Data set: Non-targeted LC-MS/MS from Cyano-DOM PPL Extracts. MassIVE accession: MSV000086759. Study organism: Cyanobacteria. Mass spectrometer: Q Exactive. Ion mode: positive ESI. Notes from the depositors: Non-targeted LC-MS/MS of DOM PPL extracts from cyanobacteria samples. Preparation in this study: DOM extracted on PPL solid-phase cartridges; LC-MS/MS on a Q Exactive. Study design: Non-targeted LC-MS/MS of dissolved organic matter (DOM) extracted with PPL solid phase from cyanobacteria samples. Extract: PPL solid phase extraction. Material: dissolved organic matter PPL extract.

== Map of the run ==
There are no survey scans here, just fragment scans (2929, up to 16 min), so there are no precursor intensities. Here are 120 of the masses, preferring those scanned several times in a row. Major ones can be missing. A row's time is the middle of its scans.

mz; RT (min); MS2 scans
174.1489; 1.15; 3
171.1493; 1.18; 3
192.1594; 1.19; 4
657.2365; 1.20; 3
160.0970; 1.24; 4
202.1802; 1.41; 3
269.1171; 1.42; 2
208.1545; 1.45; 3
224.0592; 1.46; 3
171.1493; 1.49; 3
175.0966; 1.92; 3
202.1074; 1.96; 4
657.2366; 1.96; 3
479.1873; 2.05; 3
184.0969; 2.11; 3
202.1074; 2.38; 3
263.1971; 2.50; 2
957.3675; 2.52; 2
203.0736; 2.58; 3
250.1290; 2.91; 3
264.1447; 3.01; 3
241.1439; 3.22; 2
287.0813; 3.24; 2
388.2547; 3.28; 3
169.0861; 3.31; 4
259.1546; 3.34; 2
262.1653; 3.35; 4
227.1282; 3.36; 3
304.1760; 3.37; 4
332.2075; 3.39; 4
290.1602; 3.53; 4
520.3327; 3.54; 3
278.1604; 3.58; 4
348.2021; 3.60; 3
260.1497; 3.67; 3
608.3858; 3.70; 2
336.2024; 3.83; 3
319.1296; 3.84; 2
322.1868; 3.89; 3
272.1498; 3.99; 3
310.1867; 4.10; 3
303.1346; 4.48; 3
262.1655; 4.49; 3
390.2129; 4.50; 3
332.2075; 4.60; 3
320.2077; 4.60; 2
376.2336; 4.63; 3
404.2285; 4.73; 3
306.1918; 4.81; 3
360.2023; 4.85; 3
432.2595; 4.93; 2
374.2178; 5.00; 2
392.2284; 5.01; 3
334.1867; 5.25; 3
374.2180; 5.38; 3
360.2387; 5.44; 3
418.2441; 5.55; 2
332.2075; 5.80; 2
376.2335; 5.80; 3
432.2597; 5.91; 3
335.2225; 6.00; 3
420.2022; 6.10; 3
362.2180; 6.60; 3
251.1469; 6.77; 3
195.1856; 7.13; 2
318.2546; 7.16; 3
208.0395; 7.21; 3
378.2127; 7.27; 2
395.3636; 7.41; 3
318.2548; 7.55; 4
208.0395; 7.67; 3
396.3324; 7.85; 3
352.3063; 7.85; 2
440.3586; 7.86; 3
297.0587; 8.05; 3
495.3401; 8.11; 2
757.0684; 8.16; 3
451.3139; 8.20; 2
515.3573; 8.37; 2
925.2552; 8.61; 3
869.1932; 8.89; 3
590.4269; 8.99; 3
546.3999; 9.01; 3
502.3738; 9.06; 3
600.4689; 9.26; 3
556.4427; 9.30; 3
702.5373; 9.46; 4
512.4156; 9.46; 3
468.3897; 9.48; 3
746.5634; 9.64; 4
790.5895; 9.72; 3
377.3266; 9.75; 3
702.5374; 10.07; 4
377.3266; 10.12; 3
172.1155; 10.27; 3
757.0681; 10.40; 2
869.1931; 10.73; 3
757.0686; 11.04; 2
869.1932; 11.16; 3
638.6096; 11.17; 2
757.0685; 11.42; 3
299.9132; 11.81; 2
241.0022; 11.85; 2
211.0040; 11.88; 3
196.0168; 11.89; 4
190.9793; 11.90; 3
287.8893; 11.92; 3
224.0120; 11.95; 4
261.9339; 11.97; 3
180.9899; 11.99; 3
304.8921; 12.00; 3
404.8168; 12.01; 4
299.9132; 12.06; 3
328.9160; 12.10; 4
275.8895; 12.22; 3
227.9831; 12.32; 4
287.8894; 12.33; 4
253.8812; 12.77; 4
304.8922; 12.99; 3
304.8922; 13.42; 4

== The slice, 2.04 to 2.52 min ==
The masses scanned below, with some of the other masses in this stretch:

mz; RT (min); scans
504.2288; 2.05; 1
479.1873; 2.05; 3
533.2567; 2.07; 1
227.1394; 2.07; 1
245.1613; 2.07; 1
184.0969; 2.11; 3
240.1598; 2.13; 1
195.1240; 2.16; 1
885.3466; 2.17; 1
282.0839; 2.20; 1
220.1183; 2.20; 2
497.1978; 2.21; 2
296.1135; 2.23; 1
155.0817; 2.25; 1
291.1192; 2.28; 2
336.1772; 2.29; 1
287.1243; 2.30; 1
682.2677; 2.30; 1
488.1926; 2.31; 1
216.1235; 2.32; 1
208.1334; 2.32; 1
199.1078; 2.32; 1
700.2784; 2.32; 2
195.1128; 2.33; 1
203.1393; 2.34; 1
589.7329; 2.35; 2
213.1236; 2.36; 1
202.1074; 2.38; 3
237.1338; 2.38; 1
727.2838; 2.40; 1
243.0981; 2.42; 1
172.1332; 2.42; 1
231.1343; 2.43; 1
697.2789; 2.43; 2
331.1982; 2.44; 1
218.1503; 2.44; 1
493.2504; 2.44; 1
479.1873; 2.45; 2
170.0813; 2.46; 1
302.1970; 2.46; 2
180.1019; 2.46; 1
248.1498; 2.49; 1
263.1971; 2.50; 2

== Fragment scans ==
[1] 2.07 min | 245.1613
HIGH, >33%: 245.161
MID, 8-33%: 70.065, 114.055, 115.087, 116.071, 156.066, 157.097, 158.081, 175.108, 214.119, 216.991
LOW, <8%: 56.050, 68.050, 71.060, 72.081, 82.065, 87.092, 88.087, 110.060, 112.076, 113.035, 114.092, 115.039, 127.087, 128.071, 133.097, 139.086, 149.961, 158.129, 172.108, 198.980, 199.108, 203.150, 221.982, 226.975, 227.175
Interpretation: Likely formula C10H20N4O3 ([M+H]+, ion C10H21N4O3+). (p = 0.93). Likely class: Carboxylic acids and derivatives.
Annotated peaks: 245.161 C10H21N4O3+ (precursor); 214.119 C9H16N3O3+; 203.150 C8H19N4O2+; 199.108 C9H15N2O3+; 175.108 C7H15N2O3+; 172.108 C7H14N3O2+; 158.129 C7H16N3O+; 158.081 C7H12NO3+; 157.097 C7H13N2O2+; 156.066 C7H10NO3+; 139.086 C7H11N2O+; 133.097 C5H13N2O2+; 128.071 C6H10NO2+; 127.087 C6H11N2O+; 116.071 C5H10NO2+; 115.087 C5H11N2O+; 115.039 C5H7O3+; 114.092 C6H12NO+; 114.055 C5H8NO2+; 113.035 C4H5N2O2+; 112.076 C6H10NO+; 110.060 C6H8NO+; 88.087 C3H10N3+; 87.092 C4H11N2+; 82.065 C5H8N+; 72.081 C4H10N+; 71.060 C3H7N2+; 70.065 C4H8N+; 68.050 C4H6N+; 56.050 C3H6N+
Possible structures for C10H20N4O3 [M+H]+ (probability): CN=C(NC)NCCCC(NC(C)=O)C(=O)O (in silico) 0.16; none of these 0.84

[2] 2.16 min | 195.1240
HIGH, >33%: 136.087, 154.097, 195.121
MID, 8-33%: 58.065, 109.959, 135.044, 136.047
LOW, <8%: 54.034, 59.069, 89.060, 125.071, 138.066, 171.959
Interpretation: Low-mass fragments fit 89.060 C4H9O2+, 58.065 C3H8N+. Tentative formulas, best first: C9H15N4O+ 0.24.

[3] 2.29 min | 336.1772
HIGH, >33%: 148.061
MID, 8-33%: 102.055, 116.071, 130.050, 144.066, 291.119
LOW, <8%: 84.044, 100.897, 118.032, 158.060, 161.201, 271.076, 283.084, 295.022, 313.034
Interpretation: Likely formula C13H22N2O7 ([M+NH4]+, ion C13H26N3O7+). (p = 0.95).
Annotated peaks: 291.119 C11H19N2O7+; 148.061 C5H10NO4+; 144.066 C6H10NO3+; 130.050 C5H8NO3+; 116.071 C5H10NO2+; 102.055 C4H8NO2+; 84.044 C4H6NO+

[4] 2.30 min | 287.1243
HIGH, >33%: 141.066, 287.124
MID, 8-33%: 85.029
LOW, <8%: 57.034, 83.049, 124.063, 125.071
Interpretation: Likely formula C12H18N2O6 ([M+H]+, ion C12H19N2O6+). (p = 0.75).
Annotated peaks: 287.124 C12H19N2O6+ (precursor); 141.066 C6H9N2O2+; 85.029 C4H5O2+; 83.049 C5H7O+; 57.034 C3H5O+

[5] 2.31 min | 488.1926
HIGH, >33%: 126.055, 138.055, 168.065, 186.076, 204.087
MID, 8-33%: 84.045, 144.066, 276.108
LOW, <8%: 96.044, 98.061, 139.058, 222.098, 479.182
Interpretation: Low-mass fragments fit 144.066 C6H10NO3+, 84.045 C4H6NO+. Tentative formulas, best first: C25H30NO9+ 0.43; C22H34NO9S+ 0.09.

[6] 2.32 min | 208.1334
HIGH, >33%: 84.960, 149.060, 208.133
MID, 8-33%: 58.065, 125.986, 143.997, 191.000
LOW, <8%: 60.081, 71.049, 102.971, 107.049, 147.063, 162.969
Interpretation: Ion formula probably C12H18NO2+. A better scan would help confirm this.

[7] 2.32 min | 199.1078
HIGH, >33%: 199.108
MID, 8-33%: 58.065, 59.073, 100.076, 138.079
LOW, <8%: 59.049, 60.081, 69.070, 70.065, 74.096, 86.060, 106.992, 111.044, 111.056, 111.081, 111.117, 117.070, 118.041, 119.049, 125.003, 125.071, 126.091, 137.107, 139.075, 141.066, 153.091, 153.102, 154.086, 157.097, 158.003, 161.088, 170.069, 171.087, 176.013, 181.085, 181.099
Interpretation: [M+H]+ of C9H14N2O3; best candidate, uncertain: Metharbital, CCC1(CC)C(=O)NC(=O)N(C)C1=O. (p = 0.66).
Annotated peaks: 199.108 C9H15N2O3+ (precursor); 157.097 C7H13N2O2+; 154.086 C8H12NO2+; 153.102 C8H13N2O+; 141.066 C6H9N2O2+; 139.075 C8H11O2+; 138.079 C7H10N2O+•; 137.107 C8H13N2+; 126.091 C7H12NO+; 125.071 C6H9N2O+; 119.049 C8H7O+; 118.041 C8H6O+•; 111.117 C8H15+; 111.081 C7H11O+; 111.056 C5H7N2O+; 111.044 C6H7O2+; 100.076 C5H10NO+; 86.060 C4H8NO+; 74.096 C4H12N+; 70.065 C4H8N+; 69.070 C5H9+; 60.081 C3H10N+; 59.049 C3H7O+; 58.065 C3H8N+
Possible structures for C9H14N2O3 [M+H]+ (probability): Metharbital, CCC1(CC)C(=O)NC(=O)N(C)C1=O 0.66; CCC1NC(=O)C2(O)CCCN2C1=O (in silico) 0.03; none of these 0.31

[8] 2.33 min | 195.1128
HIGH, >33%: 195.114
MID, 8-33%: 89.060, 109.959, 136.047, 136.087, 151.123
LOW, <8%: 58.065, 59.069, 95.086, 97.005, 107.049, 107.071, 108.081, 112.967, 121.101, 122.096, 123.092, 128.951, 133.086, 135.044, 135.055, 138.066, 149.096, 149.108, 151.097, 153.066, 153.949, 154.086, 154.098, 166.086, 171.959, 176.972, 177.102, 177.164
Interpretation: Ion formula probably C10H15N2O2+. A better scan would help confirm this.

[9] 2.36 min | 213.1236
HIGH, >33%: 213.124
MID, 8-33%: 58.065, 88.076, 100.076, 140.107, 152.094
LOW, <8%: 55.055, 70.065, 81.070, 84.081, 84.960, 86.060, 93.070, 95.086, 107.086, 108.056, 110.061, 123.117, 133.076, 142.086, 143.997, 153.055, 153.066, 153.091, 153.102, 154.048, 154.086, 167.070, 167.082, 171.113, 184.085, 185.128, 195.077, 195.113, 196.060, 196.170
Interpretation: Composition C10H17N2O3+; not identified further. (p = 0.98).
Annotated peaks: 213.124 C10H17N2O3+ (precursor); 195.113 C10H15N2O2+; 185.128 C9H17N2O2+; 184.085 C8H12N2O3+•; 171.113 C8H15N2O2+; 167.082 C8H11N2O2+; 167.070 C9H11O3+; 154.086 C8H12NO2+; 153.102 C8H13N2O+; 153.091 C9H13O2+; 153.066 C7H9N2O2+; 153.055 C8H9O3+; 152.094 C8H12N2O+•; 142.086 C7H12NO2+; 140.107 C8H14NO+; 133.076 C8H9N2+; 123.117 C9H15+; 110.061 C6H8NO+; 108.056 C7H8O+•; 107.086 C8H11+; 100.076 C5H10NO+; 95.086 C7H11+; 93.070 C7H9+; 88.076 C4H10NO+; 86.060 C4H8NO+; 84.081 C5H10N+; 81.070 C6H9+; 70.065 C4H8N+; 58.065 C3H8N+; 55.055 C4H7+

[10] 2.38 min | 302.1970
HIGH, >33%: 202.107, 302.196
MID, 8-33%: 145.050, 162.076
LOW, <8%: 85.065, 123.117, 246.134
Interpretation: Likely CC1(C)CC(O)CC(C)(C)N1CCOC(=O)CCC(=O)O (C15H27NO5, [M+H]+). (p = 0.73).
Annotated peaks: 302.196 C15H28NO5+ (precursor); 202.107 C9H16NO4+; 162.076 C6H12NO4+; 145.050 C6H9O4+; 123.117 C9H15+; 85.065 C5H9O+
Possible structures for C15H27NO5 [M+H]+ (probability): CC1(C)CC(O)CC(C)(C)N1CCOC(=O)CCC(=O)O 0.73; none of these 0.27

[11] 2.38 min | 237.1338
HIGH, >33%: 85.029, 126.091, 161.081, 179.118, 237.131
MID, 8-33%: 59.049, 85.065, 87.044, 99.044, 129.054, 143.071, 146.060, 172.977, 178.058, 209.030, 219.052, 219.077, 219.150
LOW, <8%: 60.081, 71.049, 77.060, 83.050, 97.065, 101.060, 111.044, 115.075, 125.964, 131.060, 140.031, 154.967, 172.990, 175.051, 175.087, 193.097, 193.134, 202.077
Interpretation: Ion formula probably C10H21O6+. This spectrum alone may not be enough to confirm it.

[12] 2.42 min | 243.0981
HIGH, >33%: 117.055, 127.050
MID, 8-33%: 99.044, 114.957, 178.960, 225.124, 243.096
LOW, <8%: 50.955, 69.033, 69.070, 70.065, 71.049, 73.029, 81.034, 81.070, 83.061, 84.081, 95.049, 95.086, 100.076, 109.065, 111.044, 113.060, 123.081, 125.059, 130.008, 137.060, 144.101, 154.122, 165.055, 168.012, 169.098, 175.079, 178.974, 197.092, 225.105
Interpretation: Likely formula C10H14N2O5 ([M+H]+, ion C10H15N2O5+). (p = 0.96).
Annotated peaks: 243.096 C10H15N2O5+ (precursor); 197.092 C9H13N2O3+; 169.098 C8H13N2O2+; 137.060 C8H9O2+; 127.050 C5H7N2O2+; 125.059 C7H9O2+; 123.081 C8H11O+; 117.055 C5H9O3+; 113.060 C6H9O2+; 111.044 C6H7O2+; 109.065 C7H9O+; 100.076 C5H10NO+; 99.044 C5H7O2+; 95.049 C6H7O+; 84.081 C5H10N+; 83.061 C4H7N2+; 81.070 C6H9+; 81.034 C5H5O+; 73.029 C3H5O2+; 71.049 C4H7O+; 69.033 C4H5O+
Possible structures for C10H14N2O5 [M+H]+ (probability): Thymidine, Cc1cn(C2CC(O)C(CO)O2)c(=O)[nH]c1=O 0.15; CC=C1C(=O)NC(=O)N1C1CC(O)C(CO)O1 0.03; none of these 0.82

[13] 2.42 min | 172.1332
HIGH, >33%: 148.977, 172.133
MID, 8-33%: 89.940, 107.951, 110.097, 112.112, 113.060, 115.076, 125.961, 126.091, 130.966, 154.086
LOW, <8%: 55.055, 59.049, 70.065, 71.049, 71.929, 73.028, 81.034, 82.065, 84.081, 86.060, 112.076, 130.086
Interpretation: Likely formula C9H17NO2 ([M+H]+, ion C9H18NO2+).

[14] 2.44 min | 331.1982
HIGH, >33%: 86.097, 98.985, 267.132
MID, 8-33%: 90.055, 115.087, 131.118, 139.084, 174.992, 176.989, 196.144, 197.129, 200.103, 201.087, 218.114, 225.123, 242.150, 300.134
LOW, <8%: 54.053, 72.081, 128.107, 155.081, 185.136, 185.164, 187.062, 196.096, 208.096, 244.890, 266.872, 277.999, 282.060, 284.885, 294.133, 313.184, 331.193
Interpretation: Likely formula C14H26N4O5 ([M+H]+, ion C14H27N4O5+). (p = 0.96).
Annotated peaks: 242.150 C11H20N3O3+; 225.123 C11H17N2O3+; 218.114 C8H16N3O4+; 208.096 C11H14NO3+; 201.087 C8H13N2O4+; 200.103 C8H14N3O3+; 197.129 C10H17N2O2+; 196.144 C10H18N3O+; 185.164 C10H21N2O+; 155.081 C7H11N2O2+; 131.118 C6H15N2O+; 128.107 C7H14NO+; 115.087 C5H11N2O+; 90.055 C3H8NO2+; 86.097 C5H12N+; 72.081 C4H10N+

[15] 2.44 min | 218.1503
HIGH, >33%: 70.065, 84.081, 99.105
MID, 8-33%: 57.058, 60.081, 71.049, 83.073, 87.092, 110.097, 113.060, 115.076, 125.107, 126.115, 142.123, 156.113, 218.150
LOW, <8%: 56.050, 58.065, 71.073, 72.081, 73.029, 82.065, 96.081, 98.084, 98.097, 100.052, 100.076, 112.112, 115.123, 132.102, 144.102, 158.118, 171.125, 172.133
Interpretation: Ion formula probably C9H20N3O3+. (p = 0.55).
Annotated peaks: 218.150 C9H20N3O3+ (precursor); 156.113 C7H14N3O+; 144.102 C7H14NO2+; 142.123 C8H16NO+; 125.107 C7H13N2+; 115.123 C6H15N2+; 115.076 C6H11O2+; 113.060 C6H9O2+; 110.097 C7H12N+; 100.076 C5H10NO+; 98.097 C6H12N+; 96.081 C6H10N+; 87.092 C4H11N2+; 84.081 C5H10N+; 73.029 C3H5O2+; 72.081 C4H10N+; 71.049 C4H7O+; 70.065 C4H8N+; 60.081 C3H10N+; 58.065 C3H8N+; 56.050 C3H6N+

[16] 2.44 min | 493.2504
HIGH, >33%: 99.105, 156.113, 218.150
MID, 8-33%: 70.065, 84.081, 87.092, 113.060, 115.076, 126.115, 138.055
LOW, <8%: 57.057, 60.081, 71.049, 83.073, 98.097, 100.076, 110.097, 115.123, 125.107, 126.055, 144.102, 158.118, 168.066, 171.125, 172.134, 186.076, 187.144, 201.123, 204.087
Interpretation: Low-mass fragments fit 125.107 C7H13N2+, 115.123 C6H15N2+, 110.097 C7H12N+, 87.092 C4H11N2+, 84.081 C5H10N+, 70.065 C4H8N+. Possible markers: 84.081 (lysine or pipecolate immonium), 70.065 (proline immonium).

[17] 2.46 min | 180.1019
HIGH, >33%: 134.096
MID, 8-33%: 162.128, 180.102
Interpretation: [M+H]+ of C10H13NO2; best candidate, uncertain: N-Methylphenylalanine, CNC(Cc1ccccc1)C(=O)O. (p = 0.59).
Annotated peaks: 180.102 C10H14NO2+ (precursor); 134.096 C9H12N+
Possible structures for C10H13NO2 [M+H]+ (probability): N-Methylphenylalanine, CNC(Cc1ccccc1)C(=O)O 0.59; none of these 0.41

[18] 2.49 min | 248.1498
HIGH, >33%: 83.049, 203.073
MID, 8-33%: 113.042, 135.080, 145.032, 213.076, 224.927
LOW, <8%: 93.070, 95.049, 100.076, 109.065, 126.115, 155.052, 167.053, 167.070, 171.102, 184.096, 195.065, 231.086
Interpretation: Ion formula probably C11H22NO5+. Some main peaks are unassigned, so the spectrum may be mixed.

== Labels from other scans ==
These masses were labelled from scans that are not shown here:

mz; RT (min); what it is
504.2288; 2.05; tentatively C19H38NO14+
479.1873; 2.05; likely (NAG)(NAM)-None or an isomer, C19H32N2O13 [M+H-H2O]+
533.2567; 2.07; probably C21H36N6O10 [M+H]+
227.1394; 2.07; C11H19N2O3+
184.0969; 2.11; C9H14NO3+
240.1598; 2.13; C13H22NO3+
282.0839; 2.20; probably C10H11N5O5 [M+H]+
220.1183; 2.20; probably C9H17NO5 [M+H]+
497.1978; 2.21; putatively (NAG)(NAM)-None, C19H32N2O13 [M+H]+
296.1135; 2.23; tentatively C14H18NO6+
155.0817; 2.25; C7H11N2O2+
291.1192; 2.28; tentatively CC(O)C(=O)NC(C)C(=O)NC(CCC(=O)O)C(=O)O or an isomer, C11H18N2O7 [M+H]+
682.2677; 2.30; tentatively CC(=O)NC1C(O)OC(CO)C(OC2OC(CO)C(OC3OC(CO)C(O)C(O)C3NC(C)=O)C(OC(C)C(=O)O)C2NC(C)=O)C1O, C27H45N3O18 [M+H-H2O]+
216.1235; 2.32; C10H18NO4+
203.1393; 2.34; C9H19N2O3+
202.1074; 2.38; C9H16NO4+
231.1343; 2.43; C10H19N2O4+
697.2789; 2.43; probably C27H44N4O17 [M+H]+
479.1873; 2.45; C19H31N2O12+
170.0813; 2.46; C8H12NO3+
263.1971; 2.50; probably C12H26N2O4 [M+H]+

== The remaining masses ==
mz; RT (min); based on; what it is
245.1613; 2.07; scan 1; probably C10H20N4O3 [M+H]+
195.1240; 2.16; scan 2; unknown
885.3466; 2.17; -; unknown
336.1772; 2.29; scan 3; probably C13H22N2O7 [M+NH4]+
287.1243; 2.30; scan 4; probably C12H18N2O6 [M+H]+
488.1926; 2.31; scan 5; unknown
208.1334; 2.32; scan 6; tentatively C12H18NO2+
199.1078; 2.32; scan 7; tentatively Metharbital, C9H14N2O3 [M+H]+
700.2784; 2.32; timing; probably [M+H]+ of the molecule that gives 682.2677 (C27H45N3O18)
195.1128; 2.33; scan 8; tentatively C10H15N2O2+
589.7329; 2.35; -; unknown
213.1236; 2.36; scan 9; C10H17N2O3+
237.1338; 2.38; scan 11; tentatively C10H21O6+
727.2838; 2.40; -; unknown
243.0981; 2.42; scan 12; probably C10H14N2O5 [M+H]+
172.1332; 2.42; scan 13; probably C9H17NO2 [M+H]+
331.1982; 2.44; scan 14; probably C14H26N4O5 [M+H]+
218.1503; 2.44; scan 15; tentatively C9H20N3O3+
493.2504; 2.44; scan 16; unknown
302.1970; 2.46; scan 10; likely CC1(C)CC(O)CC(C)(C)N1CCOC(=O)CCC(=O)O, C15H27NO5 [M+H]+, usually a lab contaminant
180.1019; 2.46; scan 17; tentatively N-Methylphenylalanine, C10H13NO2 [M+H]+
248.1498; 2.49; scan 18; tentatively C11H22NO5+ (the spectrum may be mixed)

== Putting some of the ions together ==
- At 2.30 min, 2 masses probably come from one molecule, tentatively CC(=O)NC1C(O)OC(CO)C(OC2OC(CO)C(OC3OC(CO)C(O)C(O)C3NC(C)=O)C(OC(C)C(=O)O)C2NC(C)=O)C1O (C27H45N3O18): 682.2677 [M+H-H2O]+ and 700.2784 [M+H]+.